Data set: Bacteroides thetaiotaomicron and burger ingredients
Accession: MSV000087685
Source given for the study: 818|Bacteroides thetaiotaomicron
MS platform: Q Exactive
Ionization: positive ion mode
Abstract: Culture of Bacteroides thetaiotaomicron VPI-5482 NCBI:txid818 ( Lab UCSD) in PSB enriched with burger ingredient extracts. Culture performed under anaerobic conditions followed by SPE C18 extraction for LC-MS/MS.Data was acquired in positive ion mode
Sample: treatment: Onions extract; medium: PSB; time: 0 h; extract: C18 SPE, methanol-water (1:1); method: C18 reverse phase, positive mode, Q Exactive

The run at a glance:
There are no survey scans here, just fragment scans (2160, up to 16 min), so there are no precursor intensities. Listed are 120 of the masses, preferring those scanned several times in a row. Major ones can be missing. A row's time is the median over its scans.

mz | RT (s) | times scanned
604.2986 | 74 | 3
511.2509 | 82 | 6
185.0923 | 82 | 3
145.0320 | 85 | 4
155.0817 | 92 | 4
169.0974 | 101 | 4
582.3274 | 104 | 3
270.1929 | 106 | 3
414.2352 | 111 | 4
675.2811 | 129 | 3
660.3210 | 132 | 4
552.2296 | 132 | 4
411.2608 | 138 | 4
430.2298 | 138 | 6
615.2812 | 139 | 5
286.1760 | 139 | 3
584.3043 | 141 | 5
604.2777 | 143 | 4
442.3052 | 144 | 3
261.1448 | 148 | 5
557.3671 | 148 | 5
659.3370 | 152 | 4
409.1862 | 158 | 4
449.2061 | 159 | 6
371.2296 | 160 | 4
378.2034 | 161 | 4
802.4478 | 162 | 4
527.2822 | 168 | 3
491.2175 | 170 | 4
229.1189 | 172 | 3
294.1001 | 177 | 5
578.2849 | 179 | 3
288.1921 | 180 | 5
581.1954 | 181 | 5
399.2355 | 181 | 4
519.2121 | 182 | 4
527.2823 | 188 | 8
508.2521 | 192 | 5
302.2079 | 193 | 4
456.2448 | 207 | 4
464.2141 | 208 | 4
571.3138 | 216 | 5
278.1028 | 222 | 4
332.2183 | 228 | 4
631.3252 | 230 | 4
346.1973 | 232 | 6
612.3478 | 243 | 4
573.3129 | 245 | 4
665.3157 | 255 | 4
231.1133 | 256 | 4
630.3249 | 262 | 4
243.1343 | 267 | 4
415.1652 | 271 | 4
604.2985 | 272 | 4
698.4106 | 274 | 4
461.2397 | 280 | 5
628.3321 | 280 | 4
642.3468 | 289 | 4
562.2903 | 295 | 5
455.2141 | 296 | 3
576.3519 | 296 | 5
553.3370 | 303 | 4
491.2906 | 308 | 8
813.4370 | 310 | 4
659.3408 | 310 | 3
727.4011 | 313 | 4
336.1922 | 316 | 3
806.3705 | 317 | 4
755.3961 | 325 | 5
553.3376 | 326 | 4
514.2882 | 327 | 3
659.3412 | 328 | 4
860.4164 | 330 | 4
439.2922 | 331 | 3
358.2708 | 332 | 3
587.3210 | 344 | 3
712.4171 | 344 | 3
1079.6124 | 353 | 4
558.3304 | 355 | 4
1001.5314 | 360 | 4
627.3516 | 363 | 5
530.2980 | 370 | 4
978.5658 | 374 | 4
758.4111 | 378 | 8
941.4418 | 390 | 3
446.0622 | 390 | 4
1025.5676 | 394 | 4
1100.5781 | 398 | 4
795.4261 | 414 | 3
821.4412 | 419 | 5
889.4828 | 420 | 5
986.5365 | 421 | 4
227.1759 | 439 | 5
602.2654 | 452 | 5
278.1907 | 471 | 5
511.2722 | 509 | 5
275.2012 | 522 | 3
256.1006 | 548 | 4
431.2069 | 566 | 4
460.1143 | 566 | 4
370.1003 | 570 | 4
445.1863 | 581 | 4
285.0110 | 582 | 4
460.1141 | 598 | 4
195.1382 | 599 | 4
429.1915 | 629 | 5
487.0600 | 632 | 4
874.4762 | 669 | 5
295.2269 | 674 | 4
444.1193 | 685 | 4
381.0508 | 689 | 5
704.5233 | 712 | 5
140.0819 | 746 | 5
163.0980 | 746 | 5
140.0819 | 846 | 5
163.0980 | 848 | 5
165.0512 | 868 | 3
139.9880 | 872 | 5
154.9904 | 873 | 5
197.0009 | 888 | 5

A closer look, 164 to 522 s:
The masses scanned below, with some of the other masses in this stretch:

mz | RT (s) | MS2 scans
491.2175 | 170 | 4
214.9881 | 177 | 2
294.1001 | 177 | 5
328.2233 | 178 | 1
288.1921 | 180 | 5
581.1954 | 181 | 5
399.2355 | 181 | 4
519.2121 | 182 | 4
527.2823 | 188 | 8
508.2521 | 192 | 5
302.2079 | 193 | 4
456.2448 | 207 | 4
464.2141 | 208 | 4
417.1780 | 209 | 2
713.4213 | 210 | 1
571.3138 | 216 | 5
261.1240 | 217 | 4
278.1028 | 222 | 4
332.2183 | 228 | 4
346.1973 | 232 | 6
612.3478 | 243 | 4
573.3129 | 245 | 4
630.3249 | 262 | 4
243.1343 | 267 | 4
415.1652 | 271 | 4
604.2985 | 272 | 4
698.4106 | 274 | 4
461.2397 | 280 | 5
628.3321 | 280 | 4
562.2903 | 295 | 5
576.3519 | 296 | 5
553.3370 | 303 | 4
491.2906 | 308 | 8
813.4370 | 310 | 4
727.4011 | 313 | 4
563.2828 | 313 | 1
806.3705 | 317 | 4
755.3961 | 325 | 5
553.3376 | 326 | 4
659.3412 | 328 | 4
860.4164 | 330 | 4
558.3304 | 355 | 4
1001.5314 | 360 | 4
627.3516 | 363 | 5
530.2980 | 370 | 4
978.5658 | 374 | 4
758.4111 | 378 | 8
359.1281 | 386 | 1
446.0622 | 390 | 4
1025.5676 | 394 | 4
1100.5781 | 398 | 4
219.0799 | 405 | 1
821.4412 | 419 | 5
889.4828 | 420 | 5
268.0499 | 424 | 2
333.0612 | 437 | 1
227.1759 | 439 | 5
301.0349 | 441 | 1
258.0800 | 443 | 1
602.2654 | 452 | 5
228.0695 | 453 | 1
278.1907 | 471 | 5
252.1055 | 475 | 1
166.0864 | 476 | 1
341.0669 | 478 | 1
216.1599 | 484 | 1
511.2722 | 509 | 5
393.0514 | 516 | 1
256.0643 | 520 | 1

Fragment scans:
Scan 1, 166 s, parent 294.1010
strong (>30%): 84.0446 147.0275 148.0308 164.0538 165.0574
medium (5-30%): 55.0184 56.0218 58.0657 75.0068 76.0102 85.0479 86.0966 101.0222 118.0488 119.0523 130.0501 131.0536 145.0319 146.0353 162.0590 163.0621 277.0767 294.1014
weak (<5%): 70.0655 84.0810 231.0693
Neutral losses: C5H7NO3 to 165.0574. By mass alone: 130.0501 C5H8NO3+, 86.0966 C5H12N+, 84.0446 C4H6NO+, 58.0657 C3H8N+, 55.0184 C3H3O+. Possible markers: 84.0446 (glutamate or glutamine fragment). No formula scored well. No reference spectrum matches.

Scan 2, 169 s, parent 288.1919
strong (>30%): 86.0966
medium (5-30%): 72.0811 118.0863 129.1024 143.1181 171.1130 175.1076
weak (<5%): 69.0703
[M+H]+ of C13H25N3O4; a weak lead is Ile-Gly-Val, CCC(C)C(N)C(=O)NCC(=O)NC(C(=O)O)C(C)C or something close to it. Confidence 0.57.
Assigned peaks:
  69.0703 C5H9+
  72.0811 C4H10N+
  86.0966 C5H12N+
  118.0863 C5H12NO2+
  129.1024 C6H13N2O+
  143.1181 C7H15N2O+
  171.1130 C8H15N2O2+
  175.1076 C7H15N2O3+

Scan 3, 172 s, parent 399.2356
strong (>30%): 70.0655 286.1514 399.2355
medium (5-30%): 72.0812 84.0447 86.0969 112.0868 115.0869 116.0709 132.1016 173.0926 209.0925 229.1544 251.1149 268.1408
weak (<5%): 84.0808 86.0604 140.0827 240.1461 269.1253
Likely magnesium adduct ion: MgC18H35N2O6+. Confidence 0.51.

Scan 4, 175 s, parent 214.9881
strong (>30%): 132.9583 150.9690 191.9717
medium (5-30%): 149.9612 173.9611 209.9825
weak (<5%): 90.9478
Likely inorganic or metal-containing ion. Confidence 0.80.

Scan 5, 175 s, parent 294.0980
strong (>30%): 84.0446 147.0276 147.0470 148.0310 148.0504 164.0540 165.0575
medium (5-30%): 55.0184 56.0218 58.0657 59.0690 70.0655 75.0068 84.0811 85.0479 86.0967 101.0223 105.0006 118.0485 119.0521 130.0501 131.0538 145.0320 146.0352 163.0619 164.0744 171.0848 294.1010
Tentative composition C14H16NO6+. The call may need more than this one scan.

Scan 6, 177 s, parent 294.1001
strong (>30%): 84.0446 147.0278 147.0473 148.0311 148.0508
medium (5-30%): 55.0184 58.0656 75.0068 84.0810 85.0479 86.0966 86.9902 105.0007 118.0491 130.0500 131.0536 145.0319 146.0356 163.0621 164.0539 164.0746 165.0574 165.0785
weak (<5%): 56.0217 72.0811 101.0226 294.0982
Neutral losses: C5H7NO3 to 165.0574. By mass alone: 130.0500 C5H8NO3+, 86.0966 C5H12N+, 84.0810 C5H10N+, 84.0446 C4H6NO+, 58.0656 C3H8N+, 55.0184 C3H3O+. Possible markers: 84.0446 (glutamate or glutamine fragment). No formula scored well. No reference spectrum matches.

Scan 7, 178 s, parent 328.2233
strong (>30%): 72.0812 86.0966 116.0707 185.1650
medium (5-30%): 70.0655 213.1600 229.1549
C16H30N3O4+; most likely C16H29N3O4 as [M+H]+. No structure assigned. Confidence 0.99. Class: Carboxylic acids and derivatives.
Assigned peaks:
  70.0655 C4H8N+
  72.0812 C4H10N+
  86.0966 C5H12N+
  116.0707 C5H10NO2+
  185.1650 C10H21N2O+
  213.1600 C11H21N2O2+
  229.1549 C11H21N2O3+ loss of C5H9NO
Possible structures for C16H29N3O4 [M+H]+ (probability):
  Ile-Val-Pro, CCC(C)C(N)C(=O)NC(C(=O)N1CCCC1C(=O)O)C(C)C (10%)
  Val-Ile-Pro, CCC(C)C(NC(=O)C(N)C(C)C)C(=O)N1CCCC1C(=O)O (8%)
  Leu-Val-Pro, CC(C)CC(N)C(=O)NC(C(=O)N1CCCC1C(=O)O)C(C)C (6%)
  Val-Leu-Pro, CC(C)CC(NC(=O)C(N)C(C)C)C(=O)N1CCCC1C(=O)O (4%)
  other (72%)

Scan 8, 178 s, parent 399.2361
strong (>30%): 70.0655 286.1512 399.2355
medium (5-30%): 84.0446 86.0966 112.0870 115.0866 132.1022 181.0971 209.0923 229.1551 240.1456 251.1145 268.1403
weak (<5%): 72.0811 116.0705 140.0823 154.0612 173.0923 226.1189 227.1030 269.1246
Likely magnesium adduct ion: MgC18H35N2O6+. Confidence 0.51.

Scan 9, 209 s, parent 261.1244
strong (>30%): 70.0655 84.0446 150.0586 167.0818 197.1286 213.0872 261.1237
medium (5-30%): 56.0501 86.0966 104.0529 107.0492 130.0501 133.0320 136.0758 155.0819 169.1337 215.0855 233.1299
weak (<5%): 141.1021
C14H17N2O3+; most likely C14H16N2O3 as [M+H]+. No structure assigned.

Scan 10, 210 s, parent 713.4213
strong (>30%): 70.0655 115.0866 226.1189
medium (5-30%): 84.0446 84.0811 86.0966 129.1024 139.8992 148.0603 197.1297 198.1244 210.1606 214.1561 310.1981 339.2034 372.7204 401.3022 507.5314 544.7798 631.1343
C32H57N8O10+; most likely C32H56N8O10 as [M+H]+. No structure assigned. Confidence 0.84.
Assigned peaks:
  70.0655 C4H8N+
  84.0446 C4H6NO+
  84.0811 C5H10N+
  86.0966 C5H12N+
  115.0866 C5H11N2O+
  129.1024 C6H13N2O+
  148.0603 C5H10NO4+
  197.1297 C10H17N2O2+
  198.1244 C9H16N3O2+
  210.1606 C11H20N3O+
  214.1561 C10H20N3O2+
  226.1189 C10H16N3O3+

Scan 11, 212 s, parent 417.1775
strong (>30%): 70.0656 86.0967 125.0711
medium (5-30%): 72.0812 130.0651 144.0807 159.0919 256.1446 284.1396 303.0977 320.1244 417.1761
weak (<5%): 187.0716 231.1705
Likely O=C(O)CC(NC(=O)C(Cc1c[nH]c2ccccc12)NC(=O)C1CCCN1)C(=O)O or a close isomer (C20H24N4O6, [M+H]+). Confidence 0.73. Class: Peptidomimetics.
Assigned peaks:
  70.0656 C4H8N+
  72.0812 C4H10N+
  86.0967 C5H12N+
  125.0711 C6H9N2O+
  130.0651 C9H8N+
  144.0807 C10H10N+
  159.0919 C10H11N2+
  187.0716 C7H11N2O4+
  256.1446 C15H18N3O+
  284.1396 C16H18N3O2+
  303.0977 C15H15N2O5+
  320.1244 C15H18N3O5+ loss of C5H7NO
  417.1761 C20H25N4O6+ precursor

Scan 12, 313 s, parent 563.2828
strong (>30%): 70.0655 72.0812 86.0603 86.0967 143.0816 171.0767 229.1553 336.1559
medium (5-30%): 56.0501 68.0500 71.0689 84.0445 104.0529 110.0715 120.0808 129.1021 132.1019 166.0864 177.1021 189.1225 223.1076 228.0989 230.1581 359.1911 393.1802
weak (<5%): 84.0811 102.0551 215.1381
C26H39N6O8+; most likely C26H38N6O8 as [M+H]+. No structure assigned. Confidence 0.92.
Assigned peaks:
  56.0501 C3H6N+
  68.0500 C4H6N+
  70.0655 C4H8N+
  72.0812 C4H10N+
  84.0445 C4H6NO+
  84.0811 C5H10N+
  86.0603 C4H8NO+
  86.0967 C5H12N+
  102.0551 C4H8NO2+
  110.0715 C5H8N3+
  120.0808 C8H10N+
  129.1021 C6H13N2O+
  132.1019 C6H14NO2+
  143.0816 C6H11N2O2+
  166.0864 C9H12NO2+
  171.0767 C7H11N2O3+
  177.1021 C10H13N2O+
  223.1076 C11H15N2O3+
  228.0989 C9H14N3O4+
  229.1553 C11H21N2O3+
  336.1559 C16H22N3O5+
  393.1802 C23H25N2O4+

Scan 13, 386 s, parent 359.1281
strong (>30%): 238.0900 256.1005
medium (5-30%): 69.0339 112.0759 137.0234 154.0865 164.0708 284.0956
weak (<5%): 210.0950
C15H23N2O6S+; most likely C15H22N2O6S as [M+H]+. No structure assigned. Confidence 0.94.
Assigned peaks:
  69.0339 C4H5O+
  112.0759 C6H10NO+
  137.0234 C7H5O3+
  154.0865 C8H12NO2+
  164.0708 C9H10NO2+
  210.0950 C11H16NOS+
  238.0900 C12H16NO2S+
  256.1005 C12H18NO3S+
  284.0956 C13H18NO4S+ loss of C2H5NO2

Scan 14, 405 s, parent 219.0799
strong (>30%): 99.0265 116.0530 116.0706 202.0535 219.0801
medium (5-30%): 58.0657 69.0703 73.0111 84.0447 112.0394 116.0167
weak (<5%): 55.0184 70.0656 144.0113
Composition C8H15N2O3S+; not identified further. Confidence 1.00.
Assigned peaks:
  55.0184 C3H3O+
  58.0657 C3H8N+
  69.0703 C5H9+
  70.0656 C4H8N+
  73.0111 C3H5S+
  84.0447 C4H6NO+
  99.0265 C5H7S+
  112.0394 C5H6NO2+
  116.0167 C4H6NOS+
  116.0530 C5H10NS+
  116.0706 C5H10NO2+
  144.0113 C5H6NO2S+ loss of C3H9NO
  202.0535 C8H12NO3S+ loss of NH3
  219.0801 C8H15N2O3S+ precursor

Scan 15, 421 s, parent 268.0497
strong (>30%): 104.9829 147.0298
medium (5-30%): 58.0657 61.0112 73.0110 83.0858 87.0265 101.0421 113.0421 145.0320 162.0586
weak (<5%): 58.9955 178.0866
C9H18NO2S3+; most likely C9H17NO2S3 as [M+H]+. No structure assigned. Confidence 0.93.
Assigned peaks:
  58.0657 C3H8N+
  58.9955 C2H3S+
  61.0112 C2H5S+
  73.0110 C3H5S+
  83.0858 C6H11+
  87.0265 C4H7S+
  101.0421 C5H9S+
  104.9829 C3H5S2+
  113.0421 C6H9S+
  145.0320 C6H9O2S+
  147.0298 C6H11S2+
  162.0586 C6H12NO2S+
Possible structures for C9H17NO2S3 [M+H]+ (probability):
  C=CCSSC(CC)SCC(N)C(=O)O (in silico) (17%)
  other (83%)

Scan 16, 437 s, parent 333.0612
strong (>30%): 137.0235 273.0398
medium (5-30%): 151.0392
Composition C16H13O8+; not identified further. Confidence 1.00.
Assigned peaks:
  137.0235 C7H5O3+
  151.0392 C8H7O3+
  273.0398 C14H9O6+ loss of C2H4O2

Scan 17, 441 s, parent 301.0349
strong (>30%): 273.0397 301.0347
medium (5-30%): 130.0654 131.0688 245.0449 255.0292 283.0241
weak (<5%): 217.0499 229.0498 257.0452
Composition C15H9O7+; not identified further. Confidence 0.99.
Assigned peaks:
  217.0499 C12H9O4+ loss of C3O3
  229.0498 C13H9O4+ loss of C2O3
  245.0449 C13H9O5+ loss of C2O2
  257.0452 C14H9O5+ loss of CO2
  273.0397 C14H9O6+ loss of CO
  301.0347 C15H9O7+ precursor
Possible structures for C15H8O7 [M+H]+ (probability):
  O=C1C=CC(c2oc3cc(O)cc(O)c3c(=O)c2O)=CC1=O (7%)
  Demethylwedelolactone, O=c1oc2cc(O)cc(O)c2c2oc3cc(O)c(O)cc3c12 (7%)
  Isodemethylwedelolactone, O=c1oc2c(O)cc(O)cc2c2oc3cc(O)c(O)cc3c12 (5%)
  other (81%)

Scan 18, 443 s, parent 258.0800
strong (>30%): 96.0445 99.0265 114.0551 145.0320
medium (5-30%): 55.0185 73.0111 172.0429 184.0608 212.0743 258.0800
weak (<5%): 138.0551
Tentative composition C11H16NO4S+. Confidence 0.72.
Assigned peaks:
  55.0185 C3H3O+
  73.0111 C3H5S+
  96.0445 C5H6NO+
  99.0265 C5H7S+
  114.0551 C5H8NO2+
  138.0551 C7H8NO2+
  145.0320 C6H9O2S+
  172.0429 C7H10NO2S+ loss of C4H6O2
  184.0608 C8H10NO4+ loss of C3H6S
  212.0743 C10H14NO2S+ loss of CH2O2
  258.0800 C11H16NO4S+ precursor

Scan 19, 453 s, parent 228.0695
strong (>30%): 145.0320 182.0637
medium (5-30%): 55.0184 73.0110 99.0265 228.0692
Composition C10H14NO3S+; not identified further. Confidence 0.96.
Assigned peaks:
  55.0184 C3H3O+
  73.0110 C3H5S+
  99.0265 C5H7S+
  145.0320 C6H9O2S+ loss of C4H5NO
  182.0637 C9H12NOS+ loss of CH2O2
  228.0692 C10H14NO3S+ precursor
Possible structures for C10H13NO3S [M+H]+ (probability):
  C=CCSCC(NC(=O)C#CC)C(=O)O (in silico) (13%)
  other (87%)

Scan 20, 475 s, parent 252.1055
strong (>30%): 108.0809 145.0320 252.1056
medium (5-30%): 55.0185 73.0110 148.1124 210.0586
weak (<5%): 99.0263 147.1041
Composition C13H18NO2S+; not identified further. Confidence 0.97.
Assigned peaks:
  55.0185 C3H3O+
  73.0110 C3H5S+
  99.0263 C5H7S+
  108.0809 C7H10N+
  145.0320 C6H9O2S+
  148.1124 C10H14N+
  210.0586 C10H12NO2S+ loss of C3H6
  252.1056 C13H18NO2S+ precursor

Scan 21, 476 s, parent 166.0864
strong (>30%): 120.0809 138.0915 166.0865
Composition C9H12NO2+; not identified further. Confidence 1.00.
Assigned peaks:
  120.0809 C8H10N+ loss of CH2O2
  138.0915 C8H12NO+ loss of CO
  166.0865 C9H12NO2+ precursor

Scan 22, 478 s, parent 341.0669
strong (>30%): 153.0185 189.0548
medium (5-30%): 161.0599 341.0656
Composition C18H13O7+; not identified further. Confidence 1.00.
Assigned peaks:
  153.0185 C7H5O4+
  161.0599 C10H9O2+
  189.0548 C11H9O3+
  341.0656 C18H13O7+ precursor

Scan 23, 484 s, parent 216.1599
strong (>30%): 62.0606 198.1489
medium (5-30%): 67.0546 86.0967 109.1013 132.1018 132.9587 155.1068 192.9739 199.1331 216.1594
C11H22NO3+; most likely C11H21NO3 as [M+H]+. No structure assigned. Confidence 0.97. Class: Organonitrogen compounds.
Assigned peaks:
  62.0606 C2H8NO+
  67.0546 C5H7+
  86.0967 C5H12N+
  109.1013 C8H13+
  132.1018 C6H14NO2+ loss of C5H8O
  155.1068 C9H15O2+ loss of C2H7NO
  198.1489 C11H20NO2+ loss of H2O
  199.1331 C11H19O3+ loss of NH3
  216.1594 C11H22NO3+ precursor
Possible structures for C11H21NO3 [M+H]+ (probability):
  O=CCCCCCCCC(=O)NCCO (in silico) (11%)
  CC(=O)CCCCCCC(=O)NCCO (in silico) (7%)
  other (82%)

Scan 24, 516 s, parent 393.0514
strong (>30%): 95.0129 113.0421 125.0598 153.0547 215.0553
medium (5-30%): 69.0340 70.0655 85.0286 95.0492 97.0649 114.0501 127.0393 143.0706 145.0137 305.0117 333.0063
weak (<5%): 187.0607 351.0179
C18H12F3N2O3S+ fits the precursor's mass; [M+H]+ of C18H11F3N2O3S. Structure not assigned.
Assigned peaks:
  69.0340 C4H5O+
  70.0655 C4H8N+
  85.0286 C4H5O2+
  95.0129 C5H3O2+
  95.0492 C6H7O+
  97.0649 C6H9O+
  113.0421 C6H9S+
  125.0598 C7H9O2+
  333.0063 C16H6F3NO2S+•

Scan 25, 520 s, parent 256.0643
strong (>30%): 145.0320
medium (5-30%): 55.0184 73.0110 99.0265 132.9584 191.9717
Tentative composition C11H14NO4S+. Confidence 0.53.
Assigned peaks:
  55.0184 C3H3O+
  73.0110 C3H5S+
  99.0265 C5H7S+
  132.9584 C3HO4S+
  145.0320 C6H9O2S+

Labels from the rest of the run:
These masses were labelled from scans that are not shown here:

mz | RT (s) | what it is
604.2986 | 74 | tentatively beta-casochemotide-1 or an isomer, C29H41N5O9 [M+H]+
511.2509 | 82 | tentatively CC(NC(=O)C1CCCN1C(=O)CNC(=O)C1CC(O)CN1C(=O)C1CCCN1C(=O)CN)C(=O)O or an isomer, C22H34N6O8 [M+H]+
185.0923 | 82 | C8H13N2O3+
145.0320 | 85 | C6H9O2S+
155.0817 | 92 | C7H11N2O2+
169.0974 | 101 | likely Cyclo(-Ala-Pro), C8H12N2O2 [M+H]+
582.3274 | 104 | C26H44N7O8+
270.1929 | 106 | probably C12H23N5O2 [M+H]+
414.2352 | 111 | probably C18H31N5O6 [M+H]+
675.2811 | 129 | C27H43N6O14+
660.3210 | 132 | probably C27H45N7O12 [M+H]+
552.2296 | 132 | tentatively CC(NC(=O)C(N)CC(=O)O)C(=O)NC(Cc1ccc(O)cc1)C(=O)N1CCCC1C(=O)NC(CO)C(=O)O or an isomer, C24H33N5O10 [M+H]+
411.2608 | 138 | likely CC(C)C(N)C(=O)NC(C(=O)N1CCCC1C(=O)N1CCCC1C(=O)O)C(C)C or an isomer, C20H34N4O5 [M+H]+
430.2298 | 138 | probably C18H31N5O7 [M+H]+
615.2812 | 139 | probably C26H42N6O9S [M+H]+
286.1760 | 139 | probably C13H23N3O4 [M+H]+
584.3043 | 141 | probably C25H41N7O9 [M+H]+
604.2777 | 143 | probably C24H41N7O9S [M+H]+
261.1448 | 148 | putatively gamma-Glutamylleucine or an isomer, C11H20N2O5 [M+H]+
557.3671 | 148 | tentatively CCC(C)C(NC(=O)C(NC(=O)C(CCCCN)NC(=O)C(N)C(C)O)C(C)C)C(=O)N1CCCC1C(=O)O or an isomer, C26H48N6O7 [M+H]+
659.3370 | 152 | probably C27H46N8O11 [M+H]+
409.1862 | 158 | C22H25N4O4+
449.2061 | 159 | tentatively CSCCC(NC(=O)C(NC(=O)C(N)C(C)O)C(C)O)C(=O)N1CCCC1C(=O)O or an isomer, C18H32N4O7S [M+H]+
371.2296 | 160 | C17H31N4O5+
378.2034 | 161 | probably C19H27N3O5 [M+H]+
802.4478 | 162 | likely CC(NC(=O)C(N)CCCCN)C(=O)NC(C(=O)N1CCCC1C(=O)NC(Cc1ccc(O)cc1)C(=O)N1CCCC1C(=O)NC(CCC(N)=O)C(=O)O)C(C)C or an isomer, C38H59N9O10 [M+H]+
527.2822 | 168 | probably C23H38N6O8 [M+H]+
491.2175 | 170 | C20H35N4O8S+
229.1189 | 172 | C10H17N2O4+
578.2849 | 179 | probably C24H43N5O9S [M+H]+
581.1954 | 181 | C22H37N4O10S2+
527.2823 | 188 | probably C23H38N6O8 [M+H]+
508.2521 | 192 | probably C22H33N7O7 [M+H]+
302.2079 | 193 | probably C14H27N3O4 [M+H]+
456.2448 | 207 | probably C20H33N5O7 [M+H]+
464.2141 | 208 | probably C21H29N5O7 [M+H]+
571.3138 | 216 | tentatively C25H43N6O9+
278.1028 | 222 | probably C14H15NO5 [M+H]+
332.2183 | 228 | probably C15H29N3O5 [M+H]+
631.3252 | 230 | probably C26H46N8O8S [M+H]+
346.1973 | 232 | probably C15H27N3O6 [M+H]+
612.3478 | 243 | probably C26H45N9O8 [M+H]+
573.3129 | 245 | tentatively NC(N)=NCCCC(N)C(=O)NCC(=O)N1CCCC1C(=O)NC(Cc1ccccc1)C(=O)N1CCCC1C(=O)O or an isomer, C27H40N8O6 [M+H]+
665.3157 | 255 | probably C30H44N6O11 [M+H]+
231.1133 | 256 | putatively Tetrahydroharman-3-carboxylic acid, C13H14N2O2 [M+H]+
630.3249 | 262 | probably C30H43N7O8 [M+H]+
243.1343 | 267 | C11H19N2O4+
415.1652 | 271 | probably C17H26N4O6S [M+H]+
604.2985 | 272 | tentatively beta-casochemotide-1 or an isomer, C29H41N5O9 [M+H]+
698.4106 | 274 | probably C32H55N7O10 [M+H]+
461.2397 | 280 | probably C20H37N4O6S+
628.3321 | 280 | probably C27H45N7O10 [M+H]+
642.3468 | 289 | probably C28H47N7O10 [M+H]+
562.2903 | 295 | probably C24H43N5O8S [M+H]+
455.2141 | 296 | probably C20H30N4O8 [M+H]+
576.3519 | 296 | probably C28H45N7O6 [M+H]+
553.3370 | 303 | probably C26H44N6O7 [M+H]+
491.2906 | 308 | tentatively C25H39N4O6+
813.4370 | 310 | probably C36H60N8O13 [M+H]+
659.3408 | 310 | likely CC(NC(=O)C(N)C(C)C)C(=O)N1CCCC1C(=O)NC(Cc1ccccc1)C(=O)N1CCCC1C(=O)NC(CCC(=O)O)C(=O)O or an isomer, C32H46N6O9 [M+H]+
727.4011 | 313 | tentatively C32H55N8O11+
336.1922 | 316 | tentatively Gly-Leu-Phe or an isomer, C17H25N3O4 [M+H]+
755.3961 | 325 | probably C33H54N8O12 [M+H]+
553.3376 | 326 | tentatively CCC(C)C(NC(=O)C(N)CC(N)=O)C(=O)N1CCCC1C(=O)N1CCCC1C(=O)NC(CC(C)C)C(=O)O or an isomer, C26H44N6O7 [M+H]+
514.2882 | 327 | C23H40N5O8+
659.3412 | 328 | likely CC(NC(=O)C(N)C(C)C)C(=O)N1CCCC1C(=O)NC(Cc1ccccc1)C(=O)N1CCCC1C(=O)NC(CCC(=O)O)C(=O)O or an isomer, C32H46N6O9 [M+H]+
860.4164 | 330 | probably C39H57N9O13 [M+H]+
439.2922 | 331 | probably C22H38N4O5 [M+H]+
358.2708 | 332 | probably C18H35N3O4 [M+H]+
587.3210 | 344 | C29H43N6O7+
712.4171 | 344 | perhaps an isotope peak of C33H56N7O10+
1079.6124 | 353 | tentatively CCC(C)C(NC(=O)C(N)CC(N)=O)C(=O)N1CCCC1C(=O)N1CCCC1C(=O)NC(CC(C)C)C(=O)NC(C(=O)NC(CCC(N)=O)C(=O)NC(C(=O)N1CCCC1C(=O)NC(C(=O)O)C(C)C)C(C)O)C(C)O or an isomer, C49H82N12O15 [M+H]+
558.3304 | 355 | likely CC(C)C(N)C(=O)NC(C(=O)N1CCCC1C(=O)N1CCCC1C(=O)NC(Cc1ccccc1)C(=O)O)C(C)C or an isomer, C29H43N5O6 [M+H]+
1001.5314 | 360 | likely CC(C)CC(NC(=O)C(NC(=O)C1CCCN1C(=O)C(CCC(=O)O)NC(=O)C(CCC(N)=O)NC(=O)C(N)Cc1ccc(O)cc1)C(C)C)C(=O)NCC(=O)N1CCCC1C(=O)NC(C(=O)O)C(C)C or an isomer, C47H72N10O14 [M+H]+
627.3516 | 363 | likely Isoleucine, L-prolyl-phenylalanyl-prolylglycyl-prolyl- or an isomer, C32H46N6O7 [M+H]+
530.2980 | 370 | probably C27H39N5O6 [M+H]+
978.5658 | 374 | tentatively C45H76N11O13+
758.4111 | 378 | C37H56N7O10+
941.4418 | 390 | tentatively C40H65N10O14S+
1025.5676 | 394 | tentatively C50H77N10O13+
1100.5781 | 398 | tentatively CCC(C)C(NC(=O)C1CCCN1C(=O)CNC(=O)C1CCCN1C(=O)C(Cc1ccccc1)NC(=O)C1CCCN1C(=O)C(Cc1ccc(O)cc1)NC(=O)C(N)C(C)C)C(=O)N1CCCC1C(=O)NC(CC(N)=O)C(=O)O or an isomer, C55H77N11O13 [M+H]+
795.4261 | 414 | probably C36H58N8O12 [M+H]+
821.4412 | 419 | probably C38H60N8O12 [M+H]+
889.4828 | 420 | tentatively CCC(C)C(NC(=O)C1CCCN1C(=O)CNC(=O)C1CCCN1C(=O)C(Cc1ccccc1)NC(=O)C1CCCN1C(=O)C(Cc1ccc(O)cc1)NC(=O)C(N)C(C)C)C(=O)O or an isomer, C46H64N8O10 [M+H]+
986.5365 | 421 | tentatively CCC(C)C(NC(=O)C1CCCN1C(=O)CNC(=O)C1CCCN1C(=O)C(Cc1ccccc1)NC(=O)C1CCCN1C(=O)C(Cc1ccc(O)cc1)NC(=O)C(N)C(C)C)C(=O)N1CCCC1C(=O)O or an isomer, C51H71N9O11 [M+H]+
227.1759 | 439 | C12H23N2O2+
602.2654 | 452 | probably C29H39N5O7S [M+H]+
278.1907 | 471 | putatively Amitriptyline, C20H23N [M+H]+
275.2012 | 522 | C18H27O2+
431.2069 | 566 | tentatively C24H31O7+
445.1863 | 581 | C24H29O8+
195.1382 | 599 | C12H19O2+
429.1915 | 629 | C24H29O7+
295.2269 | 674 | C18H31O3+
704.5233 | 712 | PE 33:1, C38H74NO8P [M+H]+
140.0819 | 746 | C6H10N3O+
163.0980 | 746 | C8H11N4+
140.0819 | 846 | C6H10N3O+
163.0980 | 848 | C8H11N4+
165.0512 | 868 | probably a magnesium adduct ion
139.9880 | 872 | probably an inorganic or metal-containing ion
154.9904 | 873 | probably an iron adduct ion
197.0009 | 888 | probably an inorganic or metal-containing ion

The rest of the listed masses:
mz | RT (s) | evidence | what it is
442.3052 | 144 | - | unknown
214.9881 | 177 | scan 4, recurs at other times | probably an inorganic or metal-containing ion (perhaps background, or a peak's tail)
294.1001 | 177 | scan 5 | tentatively C14H16NO6+
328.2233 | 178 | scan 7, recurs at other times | probably C16H29N3O4 [M+H]+ (perhaps background, or a peak's tail)
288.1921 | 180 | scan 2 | tentatively Ile-Gly-Val or an isomer, C13H25N3O4 [M+H]+
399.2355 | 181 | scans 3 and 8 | probably a magnesium adduct ion
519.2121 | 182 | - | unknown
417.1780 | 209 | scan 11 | likely O=C(O)CC(NC(=O)C(Cc1c[nH]c2ccccc12)NC(=O)C1CCCN1)C(=O)O or an isomer, C20H24N4O6 [M+H]+
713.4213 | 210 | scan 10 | probably C32H56N8O10 [M+H]+
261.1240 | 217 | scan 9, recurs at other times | probably C14H16N2O3 [M+H]+ (perhaps background, or a peak's tail)
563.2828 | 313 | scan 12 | probably C26H38N6O8 [M+H]+
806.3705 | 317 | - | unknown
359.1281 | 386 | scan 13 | probably C15H22N2O6S [M+H]+
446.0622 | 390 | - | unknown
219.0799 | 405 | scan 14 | C8H15N2O3S+
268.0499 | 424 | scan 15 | probably C9H17NO2S3 [M+H]+
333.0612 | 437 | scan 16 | C16H13O8+
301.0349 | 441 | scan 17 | C15H9O7+
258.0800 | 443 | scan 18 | tentatively C11H16NO4S+
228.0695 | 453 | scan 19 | C10H14NO3S+
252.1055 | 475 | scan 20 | C13H18NO2S+
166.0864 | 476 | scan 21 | C9H12NO2+
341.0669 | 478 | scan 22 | C18H13O7+
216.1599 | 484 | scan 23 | probably C11H21NO3 [M+H]+
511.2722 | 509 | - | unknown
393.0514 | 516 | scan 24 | probably C18H11F3N2O3S [M+H]+
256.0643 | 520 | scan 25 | tentatively C11H14NO4S+
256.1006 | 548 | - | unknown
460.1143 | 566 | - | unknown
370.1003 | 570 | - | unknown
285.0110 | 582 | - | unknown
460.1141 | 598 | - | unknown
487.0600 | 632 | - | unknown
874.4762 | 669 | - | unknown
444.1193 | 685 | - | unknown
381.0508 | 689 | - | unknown